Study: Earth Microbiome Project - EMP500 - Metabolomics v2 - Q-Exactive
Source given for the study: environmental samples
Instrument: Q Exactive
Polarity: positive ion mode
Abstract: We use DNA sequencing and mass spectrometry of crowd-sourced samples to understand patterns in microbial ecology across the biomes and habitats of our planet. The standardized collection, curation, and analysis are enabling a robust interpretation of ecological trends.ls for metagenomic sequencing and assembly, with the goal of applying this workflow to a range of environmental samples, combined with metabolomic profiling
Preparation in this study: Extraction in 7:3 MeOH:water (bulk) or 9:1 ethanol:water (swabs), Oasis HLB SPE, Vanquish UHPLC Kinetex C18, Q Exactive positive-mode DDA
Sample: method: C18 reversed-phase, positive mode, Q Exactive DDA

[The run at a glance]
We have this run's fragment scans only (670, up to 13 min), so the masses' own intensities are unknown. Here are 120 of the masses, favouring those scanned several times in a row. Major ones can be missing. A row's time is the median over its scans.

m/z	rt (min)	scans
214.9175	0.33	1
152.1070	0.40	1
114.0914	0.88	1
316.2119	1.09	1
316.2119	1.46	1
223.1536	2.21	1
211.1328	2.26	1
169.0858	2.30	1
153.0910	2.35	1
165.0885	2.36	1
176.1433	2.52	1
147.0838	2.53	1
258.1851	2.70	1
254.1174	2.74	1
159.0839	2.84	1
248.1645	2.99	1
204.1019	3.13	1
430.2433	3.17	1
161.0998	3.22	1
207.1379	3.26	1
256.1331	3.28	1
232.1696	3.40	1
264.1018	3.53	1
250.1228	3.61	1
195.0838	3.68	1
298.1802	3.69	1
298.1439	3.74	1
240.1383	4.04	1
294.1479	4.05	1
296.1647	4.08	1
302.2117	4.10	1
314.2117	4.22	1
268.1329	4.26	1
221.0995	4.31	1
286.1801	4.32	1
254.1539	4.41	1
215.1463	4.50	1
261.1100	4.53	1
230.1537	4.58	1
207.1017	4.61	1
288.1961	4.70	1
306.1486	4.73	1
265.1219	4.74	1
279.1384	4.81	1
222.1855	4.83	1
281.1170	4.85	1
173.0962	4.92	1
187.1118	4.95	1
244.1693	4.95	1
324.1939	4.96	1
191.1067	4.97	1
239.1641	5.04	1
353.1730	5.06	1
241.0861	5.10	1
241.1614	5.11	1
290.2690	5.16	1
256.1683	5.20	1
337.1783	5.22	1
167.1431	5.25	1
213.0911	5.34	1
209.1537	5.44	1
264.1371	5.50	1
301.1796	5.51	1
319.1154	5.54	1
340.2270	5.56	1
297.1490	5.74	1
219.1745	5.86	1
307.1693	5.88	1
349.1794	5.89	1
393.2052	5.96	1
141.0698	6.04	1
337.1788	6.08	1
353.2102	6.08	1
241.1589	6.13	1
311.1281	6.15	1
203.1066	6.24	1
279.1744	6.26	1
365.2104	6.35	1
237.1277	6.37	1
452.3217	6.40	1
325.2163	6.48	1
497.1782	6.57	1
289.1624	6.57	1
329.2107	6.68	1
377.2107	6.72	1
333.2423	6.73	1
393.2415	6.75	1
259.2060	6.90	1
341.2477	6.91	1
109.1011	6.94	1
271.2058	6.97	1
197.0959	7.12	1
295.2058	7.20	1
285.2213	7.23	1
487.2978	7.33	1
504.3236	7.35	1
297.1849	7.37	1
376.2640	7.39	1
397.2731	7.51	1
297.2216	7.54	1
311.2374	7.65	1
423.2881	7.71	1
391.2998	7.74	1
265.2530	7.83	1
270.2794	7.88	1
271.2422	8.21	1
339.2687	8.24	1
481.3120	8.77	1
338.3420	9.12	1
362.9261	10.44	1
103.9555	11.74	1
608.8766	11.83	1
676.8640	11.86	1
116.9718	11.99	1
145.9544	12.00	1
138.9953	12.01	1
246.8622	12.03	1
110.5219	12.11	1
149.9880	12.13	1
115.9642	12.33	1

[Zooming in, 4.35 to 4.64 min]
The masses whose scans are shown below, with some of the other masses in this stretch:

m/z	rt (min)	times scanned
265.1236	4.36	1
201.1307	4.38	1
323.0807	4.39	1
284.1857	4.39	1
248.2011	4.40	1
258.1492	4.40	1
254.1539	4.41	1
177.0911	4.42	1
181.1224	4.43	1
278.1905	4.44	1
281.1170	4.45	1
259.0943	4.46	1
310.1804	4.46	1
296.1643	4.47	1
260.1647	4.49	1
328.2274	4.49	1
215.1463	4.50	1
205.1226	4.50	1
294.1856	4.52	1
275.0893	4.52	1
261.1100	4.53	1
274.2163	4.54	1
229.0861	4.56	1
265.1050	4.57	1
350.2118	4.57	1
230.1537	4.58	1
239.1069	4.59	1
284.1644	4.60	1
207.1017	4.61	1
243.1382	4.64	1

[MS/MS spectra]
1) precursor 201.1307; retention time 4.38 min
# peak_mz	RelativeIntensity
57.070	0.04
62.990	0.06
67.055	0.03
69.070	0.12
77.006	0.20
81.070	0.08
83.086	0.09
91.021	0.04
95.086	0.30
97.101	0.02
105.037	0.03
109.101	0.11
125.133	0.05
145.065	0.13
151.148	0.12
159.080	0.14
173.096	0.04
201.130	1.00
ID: The ion is C11H21OS+.
Peaks: 201.130 precursor; 151.148 C11H19+ (H2OS lost); 125.133 C9H17+ (C2H4OS lost); 109.101 C8H13+ (C3H8OS lost); 105.037 C4H9OS+ (C7H12 lost); 97.101 C7H13+; 95.086 C7H11+; 91.021 C3H7OS+; 83.086 C6H11+; 81.070 C6H9+; 77.006 C2H5OS+; 69.070 C5H9+; 67.055 C5H7+; 62.990 CH3OS+; 57.070 C4H9+

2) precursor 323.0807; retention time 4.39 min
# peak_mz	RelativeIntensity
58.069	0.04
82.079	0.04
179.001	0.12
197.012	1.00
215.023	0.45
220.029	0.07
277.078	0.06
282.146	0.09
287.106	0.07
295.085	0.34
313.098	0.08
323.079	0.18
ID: Likely metal adduct ion.

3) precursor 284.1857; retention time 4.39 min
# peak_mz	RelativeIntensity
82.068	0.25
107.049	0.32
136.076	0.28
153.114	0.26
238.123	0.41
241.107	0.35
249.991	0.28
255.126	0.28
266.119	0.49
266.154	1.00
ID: Tentative composition C15H26NO4+. Another ion of the same compound would help confirm this.

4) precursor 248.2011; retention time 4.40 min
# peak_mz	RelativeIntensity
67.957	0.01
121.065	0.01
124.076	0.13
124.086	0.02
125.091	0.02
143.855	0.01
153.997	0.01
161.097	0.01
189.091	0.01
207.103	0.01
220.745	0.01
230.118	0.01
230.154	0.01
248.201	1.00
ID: Tentatively COc1ccc(NCC(C)CCC=C(C)C)cc1 (C16H25NO, [M+H]+).
Peaks: 248.201 precursor; 161.097 C11H13O+ (C5H13N lost); 124.076 C7H10NO+; 121.065 C8H9O+
Possible structures for C16H25NO [M+H]+ (probability): COc1ccc(NCC(C)CCC=C(C)C)cc1 (58%); CCCCCC=CCCCNc1ccc(O)cc1 (5%); not listed (37%)

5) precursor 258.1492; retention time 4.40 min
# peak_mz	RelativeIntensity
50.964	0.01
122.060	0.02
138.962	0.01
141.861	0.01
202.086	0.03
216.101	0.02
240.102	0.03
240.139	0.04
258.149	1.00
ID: Tentative composition C16H20NO2+.
Peaks: 258.149 precursor; 240.139 C16H18NO+ (H2O lost); 216.101 C13H14NO2+ (C3H6 lost); 202.086 C12H12NO2+ (C4H8 lost); 122.060 C7H8NO+
Possible structures for C16H19NO2 [M+H]+ (probability): Cc1cc2c3c(c1C)C(=O)C(=O)N3C(C)(C)CC2C (42%); CCc1cc2c3c(c1)C(C)CC(C)(C)N3C(=O)C2=O (11%); CC1CC1(C)c1cc(C(=O)O)cc(C(C)(C)C#N)c1 (5%); not listed (42%)

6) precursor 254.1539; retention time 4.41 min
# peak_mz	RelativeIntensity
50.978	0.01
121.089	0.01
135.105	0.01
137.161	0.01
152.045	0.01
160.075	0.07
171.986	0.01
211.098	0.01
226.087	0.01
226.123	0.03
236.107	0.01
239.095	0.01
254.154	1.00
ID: C17H20NO+; most likely C17H19NO as [M+H]+. No structure assigned.
Peaks: 254.154 precursor; 226.123 C15H16NO+ (C2H4 lost); 211.098 C14H13NO+•; 160.075 C10H10NO+ (C7H10 lost); 135.105 C9H13N+•; 121.089 C8H11N+•

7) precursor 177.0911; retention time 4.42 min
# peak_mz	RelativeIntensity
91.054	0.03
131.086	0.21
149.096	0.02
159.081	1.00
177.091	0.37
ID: C11H13O2+; most likely C11H12O2 as [M+H]+. No structure assigned.
Peaks: 177.091 precursor; 159.081 C11H11O+ (H2O lost); 131.086 C10H11+ (CH2O2 lost)

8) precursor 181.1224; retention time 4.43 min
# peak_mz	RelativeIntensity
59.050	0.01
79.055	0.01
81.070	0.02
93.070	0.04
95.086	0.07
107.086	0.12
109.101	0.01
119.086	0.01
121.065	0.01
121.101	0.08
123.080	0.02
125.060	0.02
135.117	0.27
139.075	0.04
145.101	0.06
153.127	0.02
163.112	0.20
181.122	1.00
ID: [M+H]+ of Dihydroactinidiolide (C11H16O2); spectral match. CC12CCCC(C)(C)C1=CC(=O)O2.
Peaks: 181.122 precursor; 163.112 C11H15O+ (H2O lost); 153.127 C10H17O+ (CO lost); 145.101 C11H13+ (2 H2O lost); 139.075 C8H11O2+ (C3H6 lost); 135.117 C10H15+ (CH2O2 lost); 125.060 C7H9O2+ (C4H8 lost); 123.080 C8H11O+ (C3H6O lost); 121.101 C9H13+ (C2H4O2 lost); 121.065 C8H9O+ (C3H8O lost); 119.086 C9H11+ (C2H6O2 lost); 109.101 C8H13+ (C3H4O2 lost); 107.086 C8H11+ (C3H6O2 lost); 95.086 C7H11+ (C4H6O2 lost); 93.070 C7H9+ (C4H8O2 lost); 81.070 C6H9+; 79.055 C6H7+; 59.050 C3H7O+

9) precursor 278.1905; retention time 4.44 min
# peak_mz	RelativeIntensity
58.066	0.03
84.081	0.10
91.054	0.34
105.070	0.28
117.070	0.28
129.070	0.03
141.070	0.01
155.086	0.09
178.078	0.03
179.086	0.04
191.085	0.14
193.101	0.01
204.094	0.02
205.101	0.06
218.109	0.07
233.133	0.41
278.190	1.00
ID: Neutral formula C20H23N ([M+H]+); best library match Amitriptyline, SMILES CN(C)CCC=C1c2ccccc2CCc2ccccc21. (Benzenoids / Dibenzocycloheptenes).
Peaks: 278.190 precursor; 233.133 C18H17+ (C2H7N lost); 218.109 C17H14+•; 205.101 C16H13+ (piece *C=C1c2ccccc2CCc2ccccc21); 193.101 C15H13+ (C5H11N lost); 191.085 C15H11+ (C5H13N lost); 179.086 C14H11+ (C6H13N lost); 155.086 C12H11+; 141.070 C11H9+; 129.070 C10H9+; 117.070 C9H9+; 105.070 C8H9+; 91.054 C7H7+ benzyl/tropylium; 84.081 C5H10N+; 58.066 C3H8N+ dimethyliminium

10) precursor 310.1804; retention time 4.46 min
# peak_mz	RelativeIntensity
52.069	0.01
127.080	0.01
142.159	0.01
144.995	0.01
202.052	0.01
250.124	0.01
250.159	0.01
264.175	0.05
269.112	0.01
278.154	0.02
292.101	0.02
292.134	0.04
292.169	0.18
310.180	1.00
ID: The ion is C20H24NO2+.
Peaks: 310.180 precursor; 292.169 C20H22NO+ (H2O lost); 278.154 C19H20NO+ (CH4O lost); 264.175 C19H22N+ (CH2O2 lost); 250.159 C18H20N+ (C2H4O2 lost)

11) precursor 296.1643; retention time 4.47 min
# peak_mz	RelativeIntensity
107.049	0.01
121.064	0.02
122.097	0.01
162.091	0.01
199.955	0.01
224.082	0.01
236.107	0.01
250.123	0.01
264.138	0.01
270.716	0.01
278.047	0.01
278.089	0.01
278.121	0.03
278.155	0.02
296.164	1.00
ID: C19H22NO2+; most likely C19H21NO2 as [M+H]+. No structure assigned.
Peaks: 296.164 precursor; 278.155 C19H20NO+ (H2O lost); 264.138 C18H18NO+ (CH4O lost); 250.123 C17H16NO+ (C2H6O lost); 236.107 C16H14NO+ (C3H8O lost); 162.091 C10H12NO+; 122.097 C8H12N+; 121.064 C8H9O+; 107.049 C7H7O+
Possible structures for C19H21NO2 [M+H]+ (probability): COc1ccccc1CN1C2C3C4CC5C6C4C2C6C1(O)C53 (4%); COc1ccc(CN2C3C4C5CC6C7C5C3C7C2(O)C64)cc1 (4%); Cc1cccc2c1Oc1ccccc1C1(O)CCN(C)CC21 (3%); not listed (89%)

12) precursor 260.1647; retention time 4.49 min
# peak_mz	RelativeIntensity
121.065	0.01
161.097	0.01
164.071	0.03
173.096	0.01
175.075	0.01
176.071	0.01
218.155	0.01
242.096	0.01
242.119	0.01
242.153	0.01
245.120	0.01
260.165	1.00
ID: The ion is C16H22NO2+.
Peaks: 260.165 precursor; 218.155 C14H20NO+ (C2H2O lost); 176.071 C10H10NO2+ (C6H12 lost); 175.075 C11H11O2+ (C5H11N lost); 173.096 C12H13O+ (C4H9NO lost); 164.071 C9H10NO2+ (C7H12 lost); 161.097 C11H13O+ (C5H9NO lost); 121.065 C8H9O+

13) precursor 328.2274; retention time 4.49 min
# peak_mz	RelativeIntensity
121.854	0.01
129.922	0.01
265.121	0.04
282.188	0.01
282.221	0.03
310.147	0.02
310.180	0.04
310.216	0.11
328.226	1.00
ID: Tentatively butorphanol, Oc1ccc2c(c1)C13CCCCC1(O)C(C2)N(CC1CCC1)CC3 (C21H29NO2, [M+H]+).

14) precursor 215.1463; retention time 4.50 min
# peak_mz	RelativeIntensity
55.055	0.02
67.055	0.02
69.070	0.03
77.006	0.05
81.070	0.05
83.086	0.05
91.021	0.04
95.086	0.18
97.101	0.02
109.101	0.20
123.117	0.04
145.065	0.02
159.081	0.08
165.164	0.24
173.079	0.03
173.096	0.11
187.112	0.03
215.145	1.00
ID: The ion is C12H23OS+.
Peaks: 215.145 precursor; 165.164 C12H21+ (H2OS lost); 123.117 C9H15+ (C3H8OS lost); 109.101 C8H13+; 97.101 C7H13+; 95.086 C7H11+; 91.021 C3H7OS+; 83.086 C6H11+; 81.070 C6H9+; 77.006 C2H5OS+; 69.070 C5H9+; 67.055 C5H7+; 55.055 C4H7+

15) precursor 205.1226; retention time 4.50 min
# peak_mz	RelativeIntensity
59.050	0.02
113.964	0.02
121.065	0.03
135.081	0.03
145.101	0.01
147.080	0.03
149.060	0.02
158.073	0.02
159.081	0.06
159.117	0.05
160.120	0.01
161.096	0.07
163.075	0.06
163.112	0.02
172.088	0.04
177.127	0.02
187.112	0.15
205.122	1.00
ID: The ion is C13H17O2+.
Peaks: 205.122 precursor; 187.112 C13H15O+ (H2O lost); 177.127 C12H17O+ (CO lost); 172.088 C12H12O+•; 163.112 C11H15O+ (C2H2O lost); 163.075 C10H11O2+ (C3H6 lost); 161.096 C11H13O+ (C2H4O lost); 159.117 C12H15+ (CH2O2 lost); 159.081 C11H11O+ (C2H6O lost); 158.073 C11H10O+•; 149.060 C9H9O2+ (C4H8 lost); 147.080 C10H11O+ (C3H6O lost); 145.101 C11H13+ (C2H4O2 lost); 135.081 C9H11O+ (C4H6O lost); 121.065 C8H9O+ (C5H8O lost); 59.050 C3H7O+

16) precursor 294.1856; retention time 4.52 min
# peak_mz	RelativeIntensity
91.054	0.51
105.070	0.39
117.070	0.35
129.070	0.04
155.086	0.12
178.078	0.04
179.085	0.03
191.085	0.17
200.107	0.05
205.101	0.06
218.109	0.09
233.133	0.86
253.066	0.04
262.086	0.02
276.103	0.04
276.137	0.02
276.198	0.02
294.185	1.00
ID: The ion is C20H24NO+. Class: Dibenzocycloheptenes.
Peaks: 294.185 precursor; 233.133 C18H17+ (C2H7NO lost); 218.109 C17H14+•; 205.101 C16H13+ (C4H11NO lost); 200.107 C13H14NO+ (C7H10 lost); 191.085 C15H11+; 155.086 C12H11+; 129.070 C10H9+; 117.070 C9H9+; 105.070 C8H9+; 91.054 C7H7+

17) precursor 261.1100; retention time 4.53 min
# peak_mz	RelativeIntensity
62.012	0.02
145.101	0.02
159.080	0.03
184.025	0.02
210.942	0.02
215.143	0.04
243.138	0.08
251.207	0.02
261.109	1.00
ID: Tentative composition C13H18NaO4+. Another ion of the same compound would help confirm this.

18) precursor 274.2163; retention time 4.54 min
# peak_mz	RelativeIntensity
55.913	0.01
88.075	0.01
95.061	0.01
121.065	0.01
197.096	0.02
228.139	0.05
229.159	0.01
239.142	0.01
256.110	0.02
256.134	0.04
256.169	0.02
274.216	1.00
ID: Tentative composition C18H28NO+. Another ion of the same compound would help confirm this.

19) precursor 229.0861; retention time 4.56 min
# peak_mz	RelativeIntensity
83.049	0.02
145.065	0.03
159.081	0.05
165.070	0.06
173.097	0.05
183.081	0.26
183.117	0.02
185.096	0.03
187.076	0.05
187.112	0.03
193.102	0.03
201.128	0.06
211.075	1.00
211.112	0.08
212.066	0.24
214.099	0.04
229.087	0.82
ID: C14H13O3+; most likely C14H12O3 as [M+H]+. No structure assigned.
Peaks: 229.087 precursor; 211.075 C14H11O2+ (H2O lost); 187.076 C12H11O2+ (C2H2O lost); 183.081 C13H11O+ (CH2O2 lost); 173.097 C12H13O+ (C2O2 lost); 165.070 C13H9+ (CH2O2 + H2O lost); 159.081 C11H11O+ (C3H2O2 lost)

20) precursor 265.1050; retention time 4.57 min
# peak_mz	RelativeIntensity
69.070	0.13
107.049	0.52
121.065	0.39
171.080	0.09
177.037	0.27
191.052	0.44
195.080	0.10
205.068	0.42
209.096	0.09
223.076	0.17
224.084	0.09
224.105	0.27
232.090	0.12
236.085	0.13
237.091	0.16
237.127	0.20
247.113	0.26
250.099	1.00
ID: Tentative composition C12H18NaO5+. A better scan would help confirm this.

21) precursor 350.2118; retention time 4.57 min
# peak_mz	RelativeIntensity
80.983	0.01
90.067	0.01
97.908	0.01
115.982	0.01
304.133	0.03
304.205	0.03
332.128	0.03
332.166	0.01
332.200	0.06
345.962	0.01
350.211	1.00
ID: Tentative composition C23H28NO2+.

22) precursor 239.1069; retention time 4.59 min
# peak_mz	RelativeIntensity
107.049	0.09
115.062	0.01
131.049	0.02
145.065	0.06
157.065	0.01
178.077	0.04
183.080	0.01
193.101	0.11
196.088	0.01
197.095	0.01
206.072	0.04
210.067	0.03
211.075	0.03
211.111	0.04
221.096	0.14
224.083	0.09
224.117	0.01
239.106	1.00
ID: The ion is C16H15O2+.
Peaks: 239.106 precursor; 224.083 C15H12O2+•; 221.096 C16H13O+ (H2O lost); 211.111 C15H15O+ (CO lost); 211.075 C14H11O2+ (C2H4 lost); 210.067 C14H10O2+•; 206.072 C15H10O+•; 193.101 C15H13+ (CH2O2 lost); 183.080 C13H11O+ (C3H4O lost); 178.077 C14H10+•; 157.065 C11H9O+ (C5H6O lost); 145.065 C10H9O+ (C6H6O lost); 131.049 C9H7O+; 107.049 C7H7O+

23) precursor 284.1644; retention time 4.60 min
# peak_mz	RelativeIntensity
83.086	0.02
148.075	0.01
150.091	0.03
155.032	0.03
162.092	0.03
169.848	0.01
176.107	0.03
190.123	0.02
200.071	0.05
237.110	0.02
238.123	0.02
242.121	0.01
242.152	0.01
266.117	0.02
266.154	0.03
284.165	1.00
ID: C18H22NO2+; most likely C18H21NO2 as [M+H]+. No structure assigned.
Peaks: 284.165 precursor; 266.154 C18H20NO+ (H2O lost); 238.123 C16H16NO+ (C2H6O lost); 200.071 C12H10NO2+ (C6H12 lost); 190.123 C12H16NO+ (C6H6O lost); 176.107 C11H14NO+; 162.092 C10H12NO+; 150.091 C9H12NO+; 148.075 C9H10NO+; 83.086 C6H11+

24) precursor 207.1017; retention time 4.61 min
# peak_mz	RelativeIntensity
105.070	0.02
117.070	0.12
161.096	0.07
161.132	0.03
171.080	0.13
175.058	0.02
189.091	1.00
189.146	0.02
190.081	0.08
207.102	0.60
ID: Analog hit: Butylidenephthalide | CCCC=C1OC(=O)c2ccccc21 | [M+H]+ | delta +18.0106 | +H2O. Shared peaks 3, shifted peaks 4. That gives C12H15O3+. Suggests water added: a hydrated form, or a less dehydrated ion of the same compound. Treat the relationship as a lead only.
Peaks: 207.102 precursor; 189.091 C12H13O2+ (H2O lost); 171.080 C12H11O+ (2 H2O lost); 161.096 C11H13O+ (CH2O2 lost); 117.070 C9H9+ (C3H6O3 lost); 105.070 C8H9+

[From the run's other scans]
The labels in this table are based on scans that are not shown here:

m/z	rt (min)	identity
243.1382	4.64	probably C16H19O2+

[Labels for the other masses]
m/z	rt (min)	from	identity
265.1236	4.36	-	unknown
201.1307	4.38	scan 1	C11H21OS+
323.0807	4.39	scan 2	probably a metal adduct ion
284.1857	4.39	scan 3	tentatively C15H26NO4+
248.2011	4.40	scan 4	tentatively COc1ccc(NCC(C)CCC=C(C)C)cc1, C16H25NO [M+H]+
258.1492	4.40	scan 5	tentatively C16H20NO2+
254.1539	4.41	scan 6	probably C17H19NO [M+H]+
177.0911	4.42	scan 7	probably C11H12O2 [M+H]+
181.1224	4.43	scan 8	putatively Dihydroactinidiolide, C11H16O2 [M+H]+
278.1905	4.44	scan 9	putatively Amitriptyline, C20H23N [M+H]+
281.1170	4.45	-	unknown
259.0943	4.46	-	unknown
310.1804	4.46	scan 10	C20H24NO2+
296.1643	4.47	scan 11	probably C19H21NO2 [M+H]+
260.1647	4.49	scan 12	C16H22NO2+
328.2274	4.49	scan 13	tentatively butorphanol, C21H29NO2 [M+H]+
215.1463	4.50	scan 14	C12H23OS+
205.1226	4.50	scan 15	C13H17O2+
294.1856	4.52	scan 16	C20H24NO+
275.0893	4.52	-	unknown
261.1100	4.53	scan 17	tentatively C13H18NaO4+
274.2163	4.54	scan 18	tentatively C18H28NO+
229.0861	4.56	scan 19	probably C14H12O3 [M+H]+
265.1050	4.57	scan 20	tentatively C12H18NaO5+
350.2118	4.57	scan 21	tentatively C23H28NO2+
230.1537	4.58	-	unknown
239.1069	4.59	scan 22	C16H15O2+
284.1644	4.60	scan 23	probably C18H21NO2 [M+H]+
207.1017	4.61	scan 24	C12H15O3+